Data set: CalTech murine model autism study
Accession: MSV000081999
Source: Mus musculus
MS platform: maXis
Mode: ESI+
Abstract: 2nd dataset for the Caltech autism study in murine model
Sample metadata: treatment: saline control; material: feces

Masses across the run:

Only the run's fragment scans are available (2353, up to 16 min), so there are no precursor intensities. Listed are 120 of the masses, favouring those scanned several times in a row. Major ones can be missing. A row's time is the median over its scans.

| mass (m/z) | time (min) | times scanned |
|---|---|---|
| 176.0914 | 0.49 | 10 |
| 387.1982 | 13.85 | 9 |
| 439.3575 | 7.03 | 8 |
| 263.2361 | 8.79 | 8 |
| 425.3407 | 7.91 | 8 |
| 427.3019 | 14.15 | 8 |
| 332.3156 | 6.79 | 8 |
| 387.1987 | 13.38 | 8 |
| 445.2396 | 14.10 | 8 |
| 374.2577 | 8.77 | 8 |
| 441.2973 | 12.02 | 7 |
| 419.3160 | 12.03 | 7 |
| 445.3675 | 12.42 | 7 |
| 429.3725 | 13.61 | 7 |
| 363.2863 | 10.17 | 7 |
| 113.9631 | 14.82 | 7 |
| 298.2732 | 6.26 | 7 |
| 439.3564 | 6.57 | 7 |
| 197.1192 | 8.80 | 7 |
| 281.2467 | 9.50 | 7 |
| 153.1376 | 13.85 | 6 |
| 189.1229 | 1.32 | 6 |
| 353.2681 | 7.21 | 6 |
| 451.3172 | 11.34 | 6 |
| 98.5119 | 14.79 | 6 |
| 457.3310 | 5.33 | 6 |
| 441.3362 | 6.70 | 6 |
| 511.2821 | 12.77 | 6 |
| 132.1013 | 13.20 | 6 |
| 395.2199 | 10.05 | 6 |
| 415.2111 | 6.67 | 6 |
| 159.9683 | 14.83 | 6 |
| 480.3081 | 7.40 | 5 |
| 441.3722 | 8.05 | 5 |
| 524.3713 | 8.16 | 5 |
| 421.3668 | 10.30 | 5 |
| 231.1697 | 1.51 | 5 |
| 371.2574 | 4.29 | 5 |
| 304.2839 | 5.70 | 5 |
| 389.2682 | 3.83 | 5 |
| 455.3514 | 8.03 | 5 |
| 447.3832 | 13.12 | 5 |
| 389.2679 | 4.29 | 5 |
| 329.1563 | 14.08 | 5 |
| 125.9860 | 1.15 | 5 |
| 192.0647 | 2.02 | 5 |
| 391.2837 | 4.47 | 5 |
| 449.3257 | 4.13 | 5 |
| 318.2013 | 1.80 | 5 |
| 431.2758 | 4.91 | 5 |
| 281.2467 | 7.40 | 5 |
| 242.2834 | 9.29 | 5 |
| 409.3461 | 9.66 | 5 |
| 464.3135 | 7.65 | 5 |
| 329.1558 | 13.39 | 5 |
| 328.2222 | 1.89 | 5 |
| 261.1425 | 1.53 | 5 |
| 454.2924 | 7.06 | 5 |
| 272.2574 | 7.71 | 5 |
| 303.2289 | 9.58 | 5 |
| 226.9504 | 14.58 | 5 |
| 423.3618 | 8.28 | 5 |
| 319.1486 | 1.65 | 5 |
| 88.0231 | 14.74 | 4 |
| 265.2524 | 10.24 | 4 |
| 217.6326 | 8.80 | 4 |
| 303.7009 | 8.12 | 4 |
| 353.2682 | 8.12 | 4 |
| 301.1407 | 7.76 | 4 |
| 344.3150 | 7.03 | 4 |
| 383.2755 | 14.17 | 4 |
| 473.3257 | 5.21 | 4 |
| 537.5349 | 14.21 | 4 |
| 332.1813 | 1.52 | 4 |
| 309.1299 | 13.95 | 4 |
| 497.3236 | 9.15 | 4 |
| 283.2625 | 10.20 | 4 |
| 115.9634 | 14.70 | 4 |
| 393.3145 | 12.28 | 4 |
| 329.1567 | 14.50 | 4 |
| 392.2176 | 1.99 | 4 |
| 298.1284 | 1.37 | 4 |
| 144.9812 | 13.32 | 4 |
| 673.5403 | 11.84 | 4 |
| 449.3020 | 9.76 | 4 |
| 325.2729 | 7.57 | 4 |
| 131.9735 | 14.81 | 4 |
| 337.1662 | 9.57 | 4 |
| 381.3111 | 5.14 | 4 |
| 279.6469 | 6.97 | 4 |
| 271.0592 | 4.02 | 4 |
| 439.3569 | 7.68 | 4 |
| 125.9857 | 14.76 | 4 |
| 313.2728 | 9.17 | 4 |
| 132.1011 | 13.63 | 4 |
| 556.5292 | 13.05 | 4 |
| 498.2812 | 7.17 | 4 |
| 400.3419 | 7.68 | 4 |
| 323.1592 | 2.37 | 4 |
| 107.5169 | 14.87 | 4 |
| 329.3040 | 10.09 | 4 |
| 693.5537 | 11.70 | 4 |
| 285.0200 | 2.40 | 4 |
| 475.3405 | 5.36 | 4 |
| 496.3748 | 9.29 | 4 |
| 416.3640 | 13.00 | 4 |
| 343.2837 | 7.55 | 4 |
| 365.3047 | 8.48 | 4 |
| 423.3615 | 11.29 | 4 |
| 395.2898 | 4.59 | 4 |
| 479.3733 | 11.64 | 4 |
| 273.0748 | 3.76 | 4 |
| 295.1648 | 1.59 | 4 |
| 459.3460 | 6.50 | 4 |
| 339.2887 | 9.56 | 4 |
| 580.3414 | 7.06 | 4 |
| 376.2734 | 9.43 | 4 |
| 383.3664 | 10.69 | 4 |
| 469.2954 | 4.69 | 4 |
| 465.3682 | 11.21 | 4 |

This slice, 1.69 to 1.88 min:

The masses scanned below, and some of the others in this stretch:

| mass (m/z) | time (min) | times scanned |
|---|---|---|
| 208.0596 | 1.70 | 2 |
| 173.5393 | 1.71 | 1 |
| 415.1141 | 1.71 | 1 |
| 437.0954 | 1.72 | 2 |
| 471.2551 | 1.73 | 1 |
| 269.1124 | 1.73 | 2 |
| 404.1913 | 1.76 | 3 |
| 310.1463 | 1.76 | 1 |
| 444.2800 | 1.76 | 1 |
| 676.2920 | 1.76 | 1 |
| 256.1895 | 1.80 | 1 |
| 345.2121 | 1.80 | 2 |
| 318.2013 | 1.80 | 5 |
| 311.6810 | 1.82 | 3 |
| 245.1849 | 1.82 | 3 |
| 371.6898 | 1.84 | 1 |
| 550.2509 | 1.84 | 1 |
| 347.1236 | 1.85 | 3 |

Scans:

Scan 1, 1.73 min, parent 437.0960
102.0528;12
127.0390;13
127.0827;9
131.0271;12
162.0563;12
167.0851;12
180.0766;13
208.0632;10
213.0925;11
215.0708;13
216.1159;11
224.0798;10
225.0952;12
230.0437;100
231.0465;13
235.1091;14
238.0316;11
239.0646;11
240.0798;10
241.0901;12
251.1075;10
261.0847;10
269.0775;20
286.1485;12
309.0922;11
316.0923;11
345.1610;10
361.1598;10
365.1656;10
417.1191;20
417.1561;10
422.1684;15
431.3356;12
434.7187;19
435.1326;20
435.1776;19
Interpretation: Ion formula probably C20H18N2NaO8+. This ion alone may not settle the call.

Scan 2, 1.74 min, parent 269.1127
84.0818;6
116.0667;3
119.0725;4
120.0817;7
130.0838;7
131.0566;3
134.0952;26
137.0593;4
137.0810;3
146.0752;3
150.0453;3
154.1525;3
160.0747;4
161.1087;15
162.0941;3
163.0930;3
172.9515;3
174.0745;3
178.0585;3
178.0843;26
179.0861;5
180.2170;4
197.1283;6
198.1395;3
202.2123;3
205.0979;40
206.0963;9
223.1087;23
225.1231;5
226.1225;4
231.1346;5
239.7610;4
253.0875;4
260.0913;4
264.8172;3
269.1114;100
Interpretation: Mass differences fit CO2 to 225.1231. By mass alone: 137.0593 C8H9O2+.

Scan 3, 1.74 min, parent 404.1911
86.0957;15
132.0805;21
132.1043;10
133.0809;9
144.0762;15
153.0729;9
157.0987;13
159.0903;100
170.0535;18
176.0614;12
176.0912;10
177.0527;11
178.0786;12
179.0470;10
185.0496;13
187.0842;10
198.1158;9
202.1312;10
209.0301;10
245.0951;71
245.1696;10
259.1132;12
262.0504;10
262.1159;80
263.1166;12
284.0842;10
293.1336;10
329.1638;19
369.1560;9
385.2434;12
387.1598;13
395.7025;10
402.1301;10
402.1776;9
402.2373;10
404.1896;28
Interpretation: By mass alone: 144.0762 C5H10N3O2+, 132.0805 C9H10N+, 86.0957 C5H12N+.

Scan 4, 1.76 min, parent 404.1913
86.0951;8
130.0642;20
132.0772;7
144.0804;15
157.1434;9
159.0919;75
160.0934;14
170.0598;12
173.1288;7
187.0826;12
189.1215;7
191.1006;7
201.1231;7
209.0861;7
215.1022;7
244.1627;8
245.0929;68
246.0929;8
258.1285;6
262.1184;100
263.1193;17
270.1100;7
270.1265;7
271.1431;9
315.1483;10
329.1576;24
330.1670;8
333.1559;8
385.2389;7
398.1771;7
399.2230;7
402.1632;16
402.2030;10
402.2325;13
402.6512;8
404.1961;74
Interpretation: By mass alone: 144.0804 C10H10N+, 130.0642 C9H8N+.

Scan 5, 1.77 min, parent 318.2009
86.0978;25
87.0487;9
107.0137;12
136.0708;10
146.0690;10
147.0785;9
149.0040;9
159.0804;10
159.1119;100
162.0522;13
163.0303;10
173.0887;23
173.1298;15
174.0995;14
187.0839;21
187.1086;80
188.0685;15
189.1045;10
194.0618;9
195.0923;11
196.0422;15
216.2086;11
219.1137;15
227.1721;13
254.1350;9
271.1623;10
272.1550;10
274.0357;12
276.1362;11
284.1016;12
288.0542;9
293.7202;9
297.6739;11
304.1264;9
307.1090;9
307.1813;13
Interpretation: Composition C14H28N3O5+; not identified further. A better scan would help confirm this.

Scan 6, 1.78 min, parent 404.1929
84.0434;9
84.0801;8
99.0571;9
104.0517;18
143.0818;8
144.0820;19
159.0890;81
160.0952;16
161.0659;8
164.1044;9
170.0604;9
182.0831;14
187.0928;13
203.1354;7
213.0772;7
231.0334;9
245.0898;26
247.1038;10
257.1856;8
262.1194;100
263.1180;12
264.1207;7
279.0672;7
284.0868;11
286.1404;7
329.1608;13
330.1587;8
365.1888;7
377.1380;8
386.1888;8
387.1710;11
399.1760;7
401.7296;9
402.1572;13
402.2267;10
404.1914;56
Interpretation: Mass differences fit C2H5NO2 to 329.1608. By mass alone: 84.0801 C5H10N+, 84.0434 C4H6NO+.

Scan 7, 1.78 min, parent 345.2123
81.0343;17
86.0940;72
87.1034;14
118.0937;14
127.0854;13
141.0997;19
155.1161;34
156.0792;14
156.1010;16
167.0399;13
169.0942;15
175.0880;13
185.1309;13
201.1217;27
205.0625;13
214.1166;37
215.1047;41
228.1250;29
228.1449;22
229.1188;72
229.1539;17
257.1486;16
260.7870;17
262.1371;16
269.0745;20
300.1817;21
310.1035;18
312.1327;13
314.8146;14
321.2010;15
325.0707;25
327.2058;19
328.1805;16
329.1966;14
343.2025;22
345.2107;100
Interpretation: Composition C15H29N4O5+; not identified further. A better scan would help confirm this.

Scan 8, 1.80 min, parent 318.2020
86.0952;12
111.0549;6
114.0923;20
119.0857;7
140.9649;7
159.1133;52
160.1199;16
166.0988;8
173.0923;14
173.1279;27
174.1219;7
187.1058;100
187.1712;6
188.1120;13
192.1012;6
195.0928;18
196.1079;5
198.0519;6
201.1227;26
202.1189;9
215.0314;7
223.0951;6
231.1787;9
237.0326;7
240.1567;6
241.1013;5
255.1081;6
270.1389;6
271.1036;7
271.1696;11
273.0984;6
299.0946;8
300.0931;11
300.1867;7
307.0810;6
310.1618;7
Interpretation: Composition C14H28N3O5+; not identified further. A better scan would help confirm this.

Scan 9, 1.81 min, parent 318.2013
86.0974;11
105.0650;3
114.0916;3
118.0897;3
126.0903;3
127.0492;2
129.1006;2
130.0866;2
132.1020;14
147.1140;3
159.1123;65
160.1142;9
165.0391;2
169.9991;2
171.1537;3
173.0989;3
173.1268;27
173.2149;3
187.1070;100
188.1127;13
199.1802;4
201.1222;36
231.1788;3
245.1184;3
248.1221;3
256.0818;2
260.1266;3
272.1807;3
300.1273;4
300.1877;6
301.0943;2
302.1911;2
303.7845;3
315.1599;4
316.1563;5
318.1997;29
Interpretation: C14H28N3O5+; most likely C14H27N3O5 as [M+H]+. No structure assigned. Estimated probability 0.94. Class: Carboxylic acids and derivatives.
Structure candidates for C14H27N3O5 [M+H]+, most likely first:
- Ser-Val-Leu, CC(C)CC(NC(=O)C(NC(=O)C(N)CO)C(C)C)C(=O)O (0.25)
- Ser-Val-Ile, CCC(C)C(NC(=O)C(NC(=O)C(N)CO)C(C)C)C(=O)O (0.12)
- something else (0.63)
Assigned peaks:
- 318.1997: precursor
- 201.1222: C9H17N2O3+
- 199.1802: C11H23N2O+
- 187.1070: C8H15N2O3+
- 173.1268: C8H17N2O2+
- 159.1123: C7H15N2O2+
- 132.1020: C6H14NO2+

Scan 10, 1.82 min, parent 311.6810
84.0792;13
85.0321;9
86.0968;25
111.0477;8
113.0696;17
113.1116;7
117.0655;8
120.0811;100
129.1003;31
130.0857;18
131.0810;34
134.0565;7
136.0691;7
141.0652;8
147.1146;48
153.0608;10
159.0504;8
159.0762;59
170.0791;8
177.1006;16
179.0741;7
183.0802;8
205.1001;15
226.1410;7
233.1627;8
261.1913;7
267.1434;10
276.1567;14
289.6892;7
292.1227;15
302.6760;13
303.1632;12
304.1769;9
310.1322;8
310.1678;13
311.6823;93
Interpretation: Not annotated.

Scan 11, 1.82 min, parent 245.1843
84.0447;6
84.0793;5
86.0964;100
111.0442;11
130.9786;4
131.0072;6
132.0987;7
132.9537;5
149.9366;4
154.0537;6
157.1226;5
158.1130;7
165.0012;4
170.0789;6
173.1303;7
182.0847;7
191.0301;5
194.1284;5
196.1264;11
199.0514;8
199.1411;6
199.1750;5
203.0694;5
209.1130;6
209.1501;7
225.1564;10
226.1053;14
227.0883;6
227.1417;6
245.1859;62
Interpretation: C12H25N2O3+; most likely C12H24N2O3 as [M+H]+. No structure assigned. Estimated probability 0.83. Class: Carboxylic acids and derivatives. A better scan would help confirm this.
Structure candidates for C12H24N2O3 [M+H]+, most likely first:
- Leucylleucine, CC(C)CC(N)C(=O)NC(CC(C)C)C(=O)O (0.18)
- H-Leu-Ile-OH, CCC(C)C(NC(=O)C(N)CC(C)C)C(=O)O (0.09)
- H-Ile-Leu-OH, CCC(C)C(N)C(=O)NC(CC(C)C)C(=O)O (0.05)
- something else (0.68)
Assigned peaks:
- 245.1859: precursor
- 157.1226: C9H17O2+
- 111.0442: C6H7O2+
- 86.0964: C5H12N+
- 84.0447: C4H6NO+

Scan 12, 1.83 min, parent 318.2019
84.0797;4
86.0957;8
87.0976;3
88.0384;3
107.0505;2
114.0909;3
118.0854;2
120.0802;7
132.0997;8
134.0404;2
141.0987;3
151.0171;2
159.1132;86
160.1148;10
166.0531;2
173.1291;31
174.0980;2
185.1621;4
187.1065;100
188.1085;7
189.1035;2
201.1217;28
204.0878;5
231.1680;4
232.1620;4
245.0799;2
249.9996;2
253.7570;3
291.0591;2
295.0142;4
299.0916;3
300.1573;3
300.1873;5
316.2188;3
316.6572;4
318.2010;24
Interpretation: C14H28N3O5+; most likely C14H27N3O5 as [M+H]+. No structure assigned. A better scan would help confirm this. Estimated probability 0.92.
Assigned peaks:
- 318.2010: precursor
- 201.1217: C9H17N2O3+
- 187.1065: C8H15N2O3+
- 159.1132: C7H15N2O2+
- 120.0802: C8H10N+
- 86.0957: C5H12N+

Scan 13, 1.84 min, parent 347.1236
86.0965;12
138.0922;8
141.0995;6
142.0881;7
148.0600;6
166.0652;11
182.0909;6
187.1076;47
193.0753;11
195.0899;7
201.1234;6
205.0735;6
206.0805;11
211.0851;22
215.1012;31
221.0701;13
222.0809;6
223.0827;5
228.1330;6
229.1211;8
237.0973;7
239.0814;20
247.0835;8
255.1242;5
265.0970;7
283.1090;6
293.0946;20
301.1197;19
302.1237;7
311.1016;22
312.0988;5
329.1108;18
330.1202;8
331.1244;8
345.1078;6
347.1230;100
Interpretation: Ion formula probably C17H19N2O6+. Estimated probability 0.68.
Assigned peaks:
- 347.1230: precursor
- 330.1202: C17H18N2O5+•
- 329.1108: C17H17N2O5+
- 311.1016: C17H15N2O4+
- 265.0970: C16H13N2O2+
- 255.1242: C16H17NO2+•
- 247.0835: C13H13NO4+•
- 239.0814: C14H11N2O2+
- 229.1211: C15H17O2+
- 223.0827: C11H13NO4+•
- 221.0701: C14H9N2O+
- 215.1012: C9H15N2O4+
- 211.0851: C13H11N2O+
- 206.0805: C11H12NO3+
- 205.0735: C11H11NO3+•
- 195.0899: C13H11N2+
- 193.0753: C13H9N2+
- 166.0652: C12H8N+
- 148.0600: C5H10NO4+
- 86.0965: C5H12N+

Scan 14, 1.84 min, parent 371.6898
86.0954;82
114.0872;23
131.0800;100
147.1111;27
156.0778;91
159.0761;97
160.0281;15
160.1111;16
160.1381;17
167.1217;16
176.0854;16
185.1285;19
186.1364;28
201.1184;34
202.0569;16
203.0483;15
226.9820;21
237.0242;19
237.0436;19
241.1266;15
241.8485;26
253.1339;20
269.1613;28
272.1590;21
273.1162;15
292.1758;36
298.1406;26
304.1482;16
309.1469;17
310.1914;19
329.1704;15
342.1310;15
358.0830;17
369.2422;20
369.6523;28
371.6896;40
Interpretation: By mass alone: 160.1111 C11H14N+, 159.0761 C6H11N2O3+.

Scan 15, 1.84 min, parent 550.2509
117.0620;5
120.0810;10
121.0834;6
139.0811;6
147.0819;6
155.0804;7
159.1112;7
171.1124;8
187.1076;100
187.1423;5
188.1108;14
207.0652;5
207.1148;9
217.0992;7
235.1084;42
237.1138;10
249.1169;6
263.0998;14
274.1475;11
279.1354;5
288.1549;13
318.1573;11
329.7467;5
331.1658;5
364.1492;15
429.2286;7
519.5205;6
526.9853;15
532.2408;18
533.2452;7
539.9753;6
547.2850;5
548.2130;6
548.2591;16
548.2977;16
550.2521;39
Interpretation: Mass differences fit H2O to 532.2408. By mass alone: 171.1124 C8H15N2O2+.

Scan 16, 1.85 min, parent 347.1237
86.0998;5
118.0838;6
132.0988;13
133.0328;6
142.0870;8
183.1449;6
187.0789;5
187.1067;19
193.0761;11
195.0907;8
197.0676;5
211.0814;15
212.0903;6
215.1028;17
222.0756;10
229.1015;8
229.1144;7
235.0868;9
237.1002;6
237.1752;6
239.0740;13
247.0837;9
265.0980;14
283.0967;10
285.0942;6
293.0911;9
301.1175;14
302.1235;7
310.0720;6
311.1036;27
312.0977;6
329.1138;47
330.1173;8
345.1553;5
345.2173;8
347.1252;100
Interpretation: Mass differences fit H2O to 329.1138, CH2O2 to 301.1175, 3 H2O to 293.0911.

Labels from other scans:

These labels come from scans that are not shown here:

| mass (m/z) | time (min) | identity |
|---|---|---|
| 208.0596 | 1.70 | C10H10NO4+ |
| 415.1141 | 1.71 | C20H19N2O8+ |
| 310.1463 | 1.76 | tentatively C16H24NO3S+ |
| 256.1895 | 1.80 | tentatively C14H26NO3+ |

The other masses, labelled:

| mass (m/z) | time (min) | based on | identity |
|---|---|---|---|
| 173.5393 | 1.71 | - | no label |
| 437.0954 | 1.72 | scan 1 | tentatively C20H18N2NaO8+ |
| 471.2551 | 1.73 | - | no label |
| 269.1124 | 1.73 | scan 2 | no label |
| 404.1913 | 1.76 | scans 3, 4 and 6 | no label |
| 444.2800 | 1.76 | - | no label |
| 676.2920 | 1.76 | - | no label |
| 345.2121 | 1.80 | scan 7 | probably C15H29N4O5+ |
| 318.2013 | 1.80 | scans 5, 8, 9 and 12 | probably C14H27N3O5 [M+H]+ |
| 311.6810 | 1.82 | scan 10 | no label |
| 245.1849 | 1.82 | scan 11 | probably C12H24N2O3 [M+H]+ |
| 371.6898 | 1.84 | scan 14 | no label |
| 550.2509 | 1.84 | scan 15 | no label |
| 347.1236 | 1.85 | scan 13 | tentatively C17H19N2O6+ |